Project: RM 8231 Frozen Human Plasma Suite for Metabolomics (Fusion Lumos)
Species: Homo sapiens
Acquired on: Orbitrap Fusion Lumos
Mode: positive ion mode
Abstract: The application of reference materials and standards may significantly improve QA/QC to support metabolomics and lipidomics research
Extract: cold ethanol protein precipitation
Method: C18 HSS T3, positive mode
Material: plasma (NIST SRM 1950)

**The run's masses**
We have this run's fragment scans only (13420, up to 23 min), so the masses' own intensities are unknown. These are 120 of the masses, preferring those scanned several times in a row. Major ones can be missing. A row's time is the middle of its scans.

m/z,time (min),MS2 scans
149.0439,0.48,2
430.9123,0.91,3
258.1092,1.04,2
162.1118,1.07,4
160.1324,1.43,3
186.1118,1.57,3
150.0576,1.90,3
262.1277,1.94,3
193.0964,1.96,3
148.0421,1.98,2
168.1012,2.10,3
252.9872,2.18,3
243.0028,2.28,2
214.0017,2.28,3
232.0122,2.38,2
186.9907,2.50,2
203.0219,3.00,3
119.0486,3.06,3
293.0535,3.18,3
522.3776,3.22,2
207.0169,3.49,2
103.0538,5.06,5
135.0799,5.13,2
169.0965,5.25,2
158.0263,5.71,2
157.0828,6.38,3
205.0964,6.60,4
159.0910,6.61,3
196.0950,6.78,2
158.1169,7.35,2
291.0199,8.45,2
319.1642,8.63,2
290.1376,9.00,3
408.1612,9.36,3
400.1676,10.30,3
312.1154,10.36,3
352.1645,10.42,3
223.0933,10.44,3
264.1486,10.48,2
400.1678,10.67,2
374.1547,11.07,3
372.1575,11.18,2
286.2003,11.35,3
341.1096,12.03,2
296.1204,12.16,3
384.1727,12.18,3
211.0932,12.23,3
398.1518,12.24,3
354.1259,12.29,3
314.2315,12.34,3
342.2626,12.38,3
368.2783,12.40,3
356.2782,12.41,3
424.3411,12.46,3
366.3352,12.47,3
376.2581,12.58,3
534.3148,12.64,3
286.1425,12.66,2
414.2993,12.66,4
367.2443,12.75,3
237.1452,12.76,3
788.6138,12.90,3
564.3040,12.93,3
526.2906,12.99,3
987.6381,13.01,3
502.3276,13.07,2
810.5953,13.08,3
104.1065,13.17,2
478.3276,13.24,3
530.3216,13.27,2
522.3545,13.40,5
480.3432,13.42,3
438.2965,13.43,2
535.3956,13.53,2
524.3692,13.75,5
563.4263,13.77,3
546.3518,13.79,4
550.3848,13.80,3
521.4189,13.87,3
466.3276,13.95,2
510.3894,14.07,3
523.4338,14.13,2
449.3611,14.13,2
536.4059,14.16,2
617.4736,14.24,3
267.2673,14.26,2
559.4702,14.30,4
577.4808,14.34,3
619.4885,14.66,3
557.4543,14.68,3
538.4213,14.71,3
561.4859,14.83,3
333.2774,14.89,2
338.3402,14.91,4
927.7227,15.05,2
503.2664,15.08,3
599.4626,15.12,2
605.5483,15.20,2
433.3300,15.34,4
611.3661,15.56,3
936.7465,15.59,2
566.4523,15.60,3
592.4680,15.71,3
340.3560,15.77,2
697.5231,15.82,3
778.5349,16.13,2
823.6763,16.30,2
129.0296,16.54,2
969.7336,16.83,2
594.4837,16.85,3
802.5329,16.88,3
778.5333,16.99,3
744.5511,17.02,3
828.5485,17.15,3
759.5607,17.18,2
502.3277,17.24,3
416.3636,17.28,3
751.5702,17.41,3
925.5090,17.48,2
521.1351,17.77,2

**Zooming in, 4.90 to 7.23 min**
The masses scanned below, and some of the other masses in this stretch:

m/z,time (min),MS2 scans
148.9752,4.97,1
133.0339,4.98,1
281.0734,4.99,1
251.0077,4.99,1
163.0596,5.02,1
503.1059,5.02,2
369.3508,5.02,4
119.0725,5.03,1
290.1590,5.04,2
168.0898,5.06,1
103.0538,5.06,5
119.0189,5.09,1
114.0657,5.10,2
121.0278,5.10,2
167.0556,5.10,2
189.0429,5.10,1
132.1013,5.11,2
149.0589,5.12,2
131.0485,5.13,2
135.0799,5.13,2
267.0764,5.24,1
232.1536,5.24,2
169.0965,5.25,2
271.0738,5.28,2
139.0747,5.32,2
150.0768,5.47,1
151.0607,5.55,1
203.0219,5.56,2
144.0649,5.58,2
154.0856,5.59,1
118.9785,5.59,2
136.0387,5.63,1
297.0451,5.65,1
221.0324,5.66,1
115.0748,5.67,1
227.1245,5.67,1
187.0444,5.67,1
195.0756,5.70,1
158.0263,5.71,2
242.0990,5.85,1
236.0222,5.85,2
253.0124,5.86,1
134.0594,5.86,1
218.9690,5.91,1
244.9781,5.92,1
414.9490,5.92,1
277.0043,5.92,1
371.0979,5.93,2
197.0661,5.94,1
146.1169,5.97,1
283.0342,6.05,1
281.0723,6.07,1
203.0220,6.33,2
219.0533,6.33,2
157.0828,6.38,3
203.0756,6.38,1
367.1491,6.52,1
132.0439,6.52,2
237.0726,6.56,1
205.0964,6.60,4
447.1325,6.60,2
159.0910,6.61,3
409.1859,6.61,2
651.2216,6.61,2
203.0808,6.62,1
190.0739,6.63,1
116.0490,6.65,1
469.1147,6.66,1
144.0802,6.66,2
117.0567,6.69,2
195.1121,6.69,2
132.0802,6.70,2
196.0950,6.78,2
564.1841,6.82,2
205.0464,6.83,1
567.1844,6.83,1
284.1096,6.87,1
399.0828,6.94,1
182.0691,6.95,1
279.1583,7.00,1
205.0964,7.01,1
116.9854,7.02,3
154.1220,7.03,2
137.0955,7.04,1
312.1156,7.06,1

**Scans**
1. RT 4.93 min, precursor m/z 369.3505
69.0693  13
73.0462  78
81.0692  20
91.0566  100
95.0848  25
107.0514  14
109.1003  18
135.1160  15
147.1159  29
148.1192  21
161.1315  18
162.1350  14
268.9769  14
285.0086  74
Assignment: The ion is C27H45+. A better scan would help confirm this. Some main peaks are unassigned, so the spectrum may be mixed.

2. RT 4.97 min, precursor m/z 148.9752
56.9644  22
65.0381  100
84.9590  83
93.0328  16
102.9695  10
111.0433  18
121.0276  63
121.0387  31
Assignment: Likely inorganic or metal-containing ion. A better scan would help confirm this.

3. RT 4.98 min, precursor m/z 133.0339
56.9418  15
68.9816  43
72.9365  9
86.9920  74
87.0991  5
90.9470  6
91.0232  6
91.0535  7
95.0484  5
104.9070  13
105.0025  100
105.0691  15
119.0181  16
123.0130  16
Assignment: Likely magnesium adduct ion: MgC3H9O4+.

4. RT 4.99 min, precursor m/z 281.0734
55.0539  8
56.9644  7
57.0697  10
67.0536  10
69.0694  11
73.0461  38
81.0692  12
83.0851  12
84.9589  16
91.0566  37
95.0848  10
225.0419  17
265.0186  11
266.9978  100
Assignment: Likely siloxane background ion.

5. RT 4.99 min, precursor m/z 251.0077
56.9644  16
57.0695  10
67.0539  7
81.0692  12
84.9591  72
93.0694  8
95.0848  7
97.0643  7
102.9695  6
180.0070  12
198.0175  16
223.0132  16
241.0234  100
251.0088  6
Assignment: Likely calcium adduct ion: CaC7H7N4O4+.

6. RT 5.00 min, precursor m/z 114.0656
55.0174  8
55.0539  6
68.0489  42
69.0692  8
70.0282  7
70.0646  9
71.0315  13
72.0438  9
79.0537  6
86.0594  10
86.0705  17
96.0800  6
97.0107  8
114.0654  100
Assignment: Likely formula C4H7N3O ([M+H]+, ion C4H8N3O+).

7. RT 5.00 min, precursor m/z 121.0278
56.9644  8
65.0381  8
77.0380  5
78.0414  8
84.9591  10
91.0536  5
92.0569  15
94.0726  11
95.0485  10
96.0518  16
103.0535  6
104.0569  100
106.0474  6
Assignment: The ion is C7H5O2+. May be an in-source fragment. Some main peaks are unassigned, so the spectrum may be mixed.

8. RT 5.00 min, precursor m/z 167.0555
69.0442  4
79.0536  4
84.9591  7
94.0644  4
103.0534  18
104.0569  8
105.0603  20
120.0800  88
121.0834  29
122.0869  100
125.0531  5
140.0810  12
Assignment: Ion formula probably C6H7N4O2+. A better scan would help confirm this. Some main peaks are unassigned, so the spectrum may be mixed.

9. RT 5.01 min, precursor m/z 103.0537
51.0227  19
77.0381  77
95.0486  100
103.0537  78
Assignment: The ion is C8H7+.

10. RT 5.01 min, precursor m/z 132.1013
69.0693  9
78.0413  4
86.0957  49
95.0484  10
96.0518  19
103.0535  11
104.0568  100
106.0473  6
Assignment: Likely formula C6H13NO2 ([M+H]+, ion C6H14NO2+). Some main peaks are unassigned, so the spectrum may be mixed.

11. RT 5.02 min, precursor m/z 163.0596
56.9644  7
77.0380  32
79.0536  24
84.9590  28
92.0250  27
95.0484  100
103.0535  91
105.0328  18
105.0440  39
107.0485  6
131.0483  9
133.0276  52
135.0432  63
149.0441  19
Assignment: Ion formula probably C6H11O5+. This ion alone may not settle the call.

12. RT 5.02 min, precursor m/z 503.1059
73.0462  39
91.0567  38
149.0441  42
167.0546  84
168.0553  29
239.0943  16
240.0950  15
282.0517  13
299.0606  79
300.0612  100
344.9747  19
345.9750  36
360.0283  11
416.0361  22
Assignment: Likely siloxane background ion.

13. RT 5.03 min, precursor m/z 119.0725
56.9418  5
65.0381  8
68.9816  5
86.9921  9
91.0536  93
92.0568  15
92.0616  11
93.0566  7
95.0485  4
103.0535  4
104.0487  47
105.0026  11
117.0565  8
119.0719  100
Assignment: Neutral losses: HCN to 92.0616. Small ions: 104.0487 C7H6N+, 91.0536 C7H7+, 65.0381 C5H5+. Possible markers: 91.0536 (benzyl or tropylium). No formula scored well. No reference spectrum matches.

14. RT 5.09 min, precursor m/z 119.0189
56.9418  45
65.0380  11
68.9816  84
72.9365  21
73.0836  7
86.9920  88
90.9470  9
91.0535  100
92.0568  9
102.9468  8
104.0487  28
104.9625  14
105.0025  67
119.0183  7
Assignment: Likely magnesium adduct ion: MgC2H7O4+. A better scan would help confirm this.

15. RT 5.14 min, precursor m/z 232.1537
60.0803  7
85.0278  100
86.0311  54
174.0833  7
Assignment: acylcarnitine; CAR 4:0; C11H21NO4; [M+H]+.
Peaks: 60.0803 C3H10N+; 85.0278 C4H5O2+

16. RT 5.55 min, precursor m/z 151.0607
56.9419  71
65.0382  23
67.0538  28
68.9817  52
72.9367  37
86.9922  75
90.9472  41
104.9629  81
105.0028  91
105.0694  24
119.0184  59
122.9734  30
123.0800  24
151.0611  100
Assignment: Ion formula probably C6H7N4O+. The call may need more than this one scan. Some main peaks are unassigned, so the spectrum may be mixed.

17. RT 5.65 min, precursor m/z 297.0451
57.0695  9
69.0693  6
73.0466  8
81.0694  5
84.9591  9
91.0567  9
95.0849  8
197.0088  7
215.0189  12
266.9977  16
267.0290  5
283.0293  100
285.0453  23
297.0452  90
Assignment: Small ions: 95.0849 C7H11+, 69.0693 C5H9+, 57.0695 C4H9+. Formula candidates: C13H14ClN2O2S+ 0.21; C10H17O6S2+ 0.11. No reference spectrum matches.

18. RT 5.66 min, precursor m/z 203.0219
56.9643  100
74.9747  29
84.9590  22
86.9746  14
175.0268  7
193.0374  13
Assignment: Likely calcium adduct ion: CaC6H11O5+.

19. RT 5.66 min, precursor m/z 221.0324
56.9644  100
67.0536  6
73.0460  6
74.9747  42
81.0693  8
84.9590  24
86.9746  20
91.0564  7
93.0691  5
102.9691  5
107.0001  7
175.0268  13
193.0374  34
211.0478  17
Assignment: Likely calcium adduct ion: CaC6H13O6+.

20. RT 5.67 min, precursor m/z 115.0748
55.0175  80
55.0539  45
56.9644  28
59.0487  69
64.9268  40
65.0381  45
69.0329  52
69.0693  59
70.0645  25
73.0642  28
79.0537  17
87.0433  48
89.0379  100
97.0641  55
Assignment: Neutral losses: H2O to 97.0641, C2H4 to 87.0433, CH2O2 to 69.0693, C2H6O to 69.0329. Small ions: 97.0641 C6H9O+, 87.0433 C4H7O2+, 73.0642 C4H9O+, 70.0645 C4H8N+, 69.0693 C5H9+, 69.0329 C4H5O+, 59.0487 C3H7O+, 55.0539 C4H7+, 55.0175 C3H3O+. Possible markers: 70.0645 (proline immonium). No formula scored well. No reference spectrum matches.

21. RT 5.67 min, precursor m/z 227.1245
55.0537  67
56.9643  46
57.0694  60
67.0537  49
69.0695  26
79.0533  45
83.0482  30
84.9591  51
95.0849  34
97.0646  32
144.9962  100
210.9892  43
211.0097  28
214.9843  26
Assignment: Ion formula probably C10H20NaO4+. A better scan would help confirm this.
Peaks: 55.0537 C4H7+; 57.0694 C4H9+; 67.0537 C5H7+; 69.0695 C5H9+; 79.0533 C6H7+; 83.0482 C5H7O+; 95.0849 C7H11+; 97.0646 C6H9O+

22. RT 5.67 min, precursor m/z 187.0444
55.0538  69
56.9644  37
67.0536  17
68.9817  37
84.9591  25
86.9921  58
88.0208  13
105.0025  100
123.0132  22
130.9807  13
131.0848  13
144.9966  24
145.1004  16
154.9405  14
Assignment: Neutral losses: C3H6 to 144.9966, C4H8 to 130.9807. No formula scored well. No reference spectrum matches.

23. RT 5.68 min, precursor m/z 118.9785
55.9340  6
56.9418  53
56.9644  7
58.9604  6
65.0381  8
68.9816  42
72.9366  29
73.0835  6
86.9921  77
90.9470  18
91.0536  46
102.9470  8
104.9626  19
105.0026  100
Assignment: Likely iron adduct ion: FeC2H7O2+.

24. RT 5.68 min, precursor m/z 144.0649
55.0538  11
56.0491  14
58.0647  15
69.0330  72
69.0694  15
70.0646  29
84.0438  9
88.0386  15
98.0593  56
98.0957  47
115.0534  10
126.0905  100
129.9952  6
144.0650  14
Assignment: The ion is C6H10NO3+.
Peaks: 55.0538 C4H7+ loss of C2H3NO3; 56.0491 C3H6N+ loss of C3H4O3; 58.0647 C3H8N+ loss of C3H2O3; 69.0330 C4H5O+ loss of C2H5NO2; 69.0694 C5H9+ loss of CHNO3; 70.0646 C4H8N+ loss of C2H2O3; 84.0438 C4H6NO+ loss of C2H4O2; 88.0386 C3H6NO2+ loss of C3H4O; 98.0593 C5H8NO+ loss of CH2O2; 144.0650 C6H10NO3+ precursor

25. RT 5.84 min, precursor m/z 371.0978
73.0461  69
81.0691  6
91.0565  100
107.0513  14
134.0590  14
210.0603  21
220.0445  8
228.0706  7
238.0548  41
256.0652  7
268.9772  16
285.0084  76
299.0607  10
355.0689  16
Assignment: Small ions: 81.0691 C6H9+. No formula scored well. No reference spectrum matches.

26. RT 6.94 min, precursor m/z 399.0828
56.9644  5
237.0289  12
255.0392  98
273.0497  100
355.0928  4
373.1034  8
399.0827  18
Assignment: Neutral losses: C6H10O5 to 237.0289. Formula candidates: C16H19N2O8S+ 0.15. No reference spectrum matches.

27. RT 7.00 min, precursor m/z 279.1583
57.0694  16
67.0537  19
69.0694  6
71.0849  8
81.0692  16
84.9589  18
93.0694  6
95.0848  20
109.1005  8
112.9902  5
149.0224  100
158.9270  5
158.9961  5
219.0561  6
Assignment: Likely formula C16H22O4 ([M+H]+, ion C16H23O4+). A better scan would help confirm this.
Peaks: 57.0694 C4H9+; 67.0537 C5H7+; 69.0694 C5H9+; 71.0849 C5H11+; 81.0692 C6H9+; 93.0694 C7H9+; 95.0848 C7H11+; 109.1005 C8H13+; 149.0224 C8H5O3+

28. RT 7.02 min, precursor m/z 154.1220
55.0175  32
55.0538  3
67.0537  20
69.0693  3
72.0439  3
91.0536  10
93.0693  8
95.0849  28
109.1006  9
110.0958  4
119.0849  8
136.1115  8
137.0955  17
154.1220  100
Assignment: The ion is C9H16NO+.
Peaks: 55.0175 C3H3O+ loss of C6H13N; 55.0538 C4H7+ loss of C5H9NO; 67.0537 C5H7+ loss of C4H9NO; 69.0693 C5H9+ loss of C4H7NO; 72.0439 C3H6NO+ loss of C6H10; 91.0536 C7H7+; 93.0693 C7H9+ loss of C2H7NO; 95.0849 C7H11+ loss of C2H5NO; 109.1006 C8H13+ loss of CH3NO; 110.0958 C7H12N+ loss of C2H4O; 119.0849 C9H11+ loss of H2O + NH3; 136.1115 C9H14N+ loss of H2O; 137.0955 C9H13O+ loss of NH3; 154.1220 C9H16NO+ precursor

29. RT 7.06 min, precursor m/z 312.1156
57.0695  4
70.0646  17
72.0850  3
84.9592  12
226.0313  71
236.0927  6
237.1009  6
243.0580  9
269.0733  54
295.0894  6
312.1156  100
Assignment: The ion is C17H18N3OS+.
Peaks: 57.0695 C4H9+; 70.0646 C4H8N+; 226.0313 C13H8NOS+ loss of C4H10N2; 237.1009 C15H13N2O+ loss of C2H5NS; 269.0733 C15H13N2OS+ loss of C2H5N; 312.1156 C17H18N3OS+ precursor

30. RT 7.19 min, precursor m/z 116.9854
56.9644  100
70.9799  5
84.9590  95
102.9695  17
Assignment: Likely inorganic or metal-containing ion.

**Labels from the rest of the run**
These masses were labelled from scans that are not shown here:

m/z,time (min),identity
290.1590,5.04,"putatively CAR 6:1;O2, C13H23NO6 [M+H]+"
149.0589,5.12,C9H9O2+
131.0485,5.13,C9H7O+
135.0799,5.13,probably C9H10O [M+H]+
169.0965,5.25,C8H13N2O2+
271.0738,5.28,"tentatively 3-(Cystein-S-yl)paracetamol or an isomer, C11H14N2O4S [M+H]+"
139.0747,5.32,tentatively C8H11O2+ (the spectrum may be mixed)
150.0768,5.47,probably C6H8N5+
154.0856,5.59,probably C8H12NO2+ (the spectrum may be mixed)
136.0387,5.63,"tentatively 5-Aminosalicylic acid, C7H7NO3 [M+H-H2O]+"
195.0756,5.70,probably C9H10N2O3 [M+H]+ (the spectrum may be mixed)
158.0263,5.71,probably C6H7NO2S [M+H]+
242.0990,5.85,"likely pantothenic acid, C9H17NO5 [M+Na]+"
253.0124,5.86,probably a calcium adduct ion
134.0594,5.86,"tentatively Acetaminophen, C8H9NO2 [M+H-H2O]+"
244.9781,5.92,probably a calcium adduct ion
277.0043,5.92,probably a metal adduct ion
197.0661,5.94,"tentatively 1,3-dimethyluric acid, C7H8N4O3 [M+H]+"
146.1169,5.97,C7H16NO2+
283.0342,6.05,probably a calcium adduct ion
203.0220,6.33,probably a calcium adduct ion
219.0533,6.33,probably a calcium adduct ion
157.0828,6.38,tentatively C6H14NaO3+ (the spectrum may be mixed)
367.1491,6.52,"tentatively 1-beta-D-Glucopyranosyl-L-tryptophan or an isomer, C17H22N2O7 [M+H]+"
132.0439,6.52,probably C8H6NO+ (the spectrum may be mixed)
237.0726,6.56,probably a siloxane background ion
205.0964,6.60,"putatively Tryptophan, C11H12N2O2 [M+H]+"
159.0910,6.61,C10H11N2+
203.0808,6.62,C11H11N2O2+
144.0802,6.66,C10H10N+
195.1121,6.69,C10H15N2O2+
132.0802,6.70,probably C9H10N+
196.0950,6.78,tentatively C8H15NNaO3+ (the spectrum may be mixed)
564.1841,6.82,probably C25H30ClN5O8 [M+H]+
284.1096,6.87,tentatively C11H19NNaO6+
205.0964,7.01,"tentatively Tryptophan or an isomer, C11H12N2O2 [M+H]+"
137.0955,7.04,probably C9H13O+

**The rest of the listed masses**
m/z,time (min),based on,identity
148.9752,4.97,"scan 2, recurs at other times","probably an inorganic or metal-containing ion (perhaps background, or a peak's tail)"
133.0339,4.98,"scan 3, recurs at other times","probably a magnesium adduct ion (perhaps background, or a peak's tail)"
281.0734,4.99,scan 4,probably a siloxane background ion
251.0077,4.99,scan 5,probably a calcium adduct ion
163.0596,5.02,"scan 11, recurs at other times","tentatively C6H11O5+ (perhaps background, or a peak's tail)"
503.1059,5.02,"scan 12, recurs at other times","probably a siloxane background ion (perhaps background, or a peak's tail)"
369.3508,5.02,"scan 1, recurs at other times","probably C27H45+ (the spectrum may be mixed) (perhaps background, or a peak's tail)"
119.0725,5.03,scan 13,unassigned
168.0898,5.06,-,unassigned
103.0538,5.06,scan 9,probably C8H7+
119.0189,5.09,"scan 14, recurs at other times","probably a magnesium adduct ion (perhaps background, or a peak's tail)"
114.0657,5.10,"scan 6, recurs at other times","probably C4H7N3O [M+H]+ (perhaps background, or a peak's tail)"
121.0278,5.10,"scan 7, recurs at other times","probably C7H5O2+ (the spectrum may be mixed) (perhaps background, or a peak's tail)"
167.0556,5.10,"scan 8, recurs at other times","tentatively C6H7N4O2+ (the spectrum may be mixed) (perhaps background, or a peak's tail)"
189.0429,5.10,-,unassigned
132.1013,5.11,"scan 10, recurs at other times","probably C6H13NO2 [M+H]+ (the spectrum may be mixed) (perhaps background, or a peak's tail)"
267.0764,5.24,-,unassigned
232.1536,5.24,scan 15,"CAR 4:0, C11H21NO4 [M+H]+"
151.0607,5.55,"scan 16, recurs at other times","tentatively C6H7N4O+ (the spectrum may be mixed) (perhaps background, or a peak's tail)"
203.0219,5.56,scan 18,probably a calcium adduct ion
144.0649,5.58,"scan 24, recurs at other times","C6H10NO3+ (perhaps background, or a peak's tail)"
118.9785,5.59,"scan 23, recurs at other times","probably an iron adduct ion (perhaps background, or a peak's tail)"
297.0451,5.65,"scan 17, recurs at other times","unassigned (perhaps background, or a peak's tail)"
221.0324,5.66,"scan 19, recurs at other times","probably a calcium adduct ion (perhaps background, or a peak's tail)"
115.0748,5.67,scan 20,unassigned
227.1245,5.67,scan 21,tentatively C10H20NaO4+
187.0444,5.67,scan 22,unassigned
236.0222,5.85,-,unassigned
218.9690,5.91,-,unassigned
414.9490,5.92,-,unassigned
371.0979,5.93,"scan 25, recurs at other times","unassigned (perhaps background, or a peak's tail)"
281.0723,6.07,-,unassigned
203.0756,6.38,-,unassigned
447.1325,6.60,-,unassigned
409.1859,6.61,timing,probably [2M+H]+ of the molecule that gives 205.0964 (putatively Tryptophan)
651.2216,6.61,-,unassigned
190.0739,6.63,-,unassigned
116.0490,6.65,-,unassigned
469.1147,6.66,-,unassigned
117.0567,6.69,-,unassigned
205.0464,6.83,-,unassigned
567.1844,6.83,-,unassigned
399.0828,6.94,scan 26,unassigned
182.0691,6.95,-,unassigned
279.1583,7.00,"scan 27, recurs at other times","probably C16H22O4 [M+H]+ (perhaps background, or a peak's tail)"
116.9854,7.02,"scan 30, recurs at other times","probably an inorganic or metal-containing ion (perhaps background, or a peak's tail)"
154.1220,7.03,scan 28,C9H16NO+
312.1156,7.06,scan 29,C17H18N3OS+

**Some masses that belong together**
- At 6.60 min, 2 masses probably come from one molecule, putatively Tryptophan (C11H12N2O2): 205.0964 [M+H]+ and 409.1859 [2M+H]+.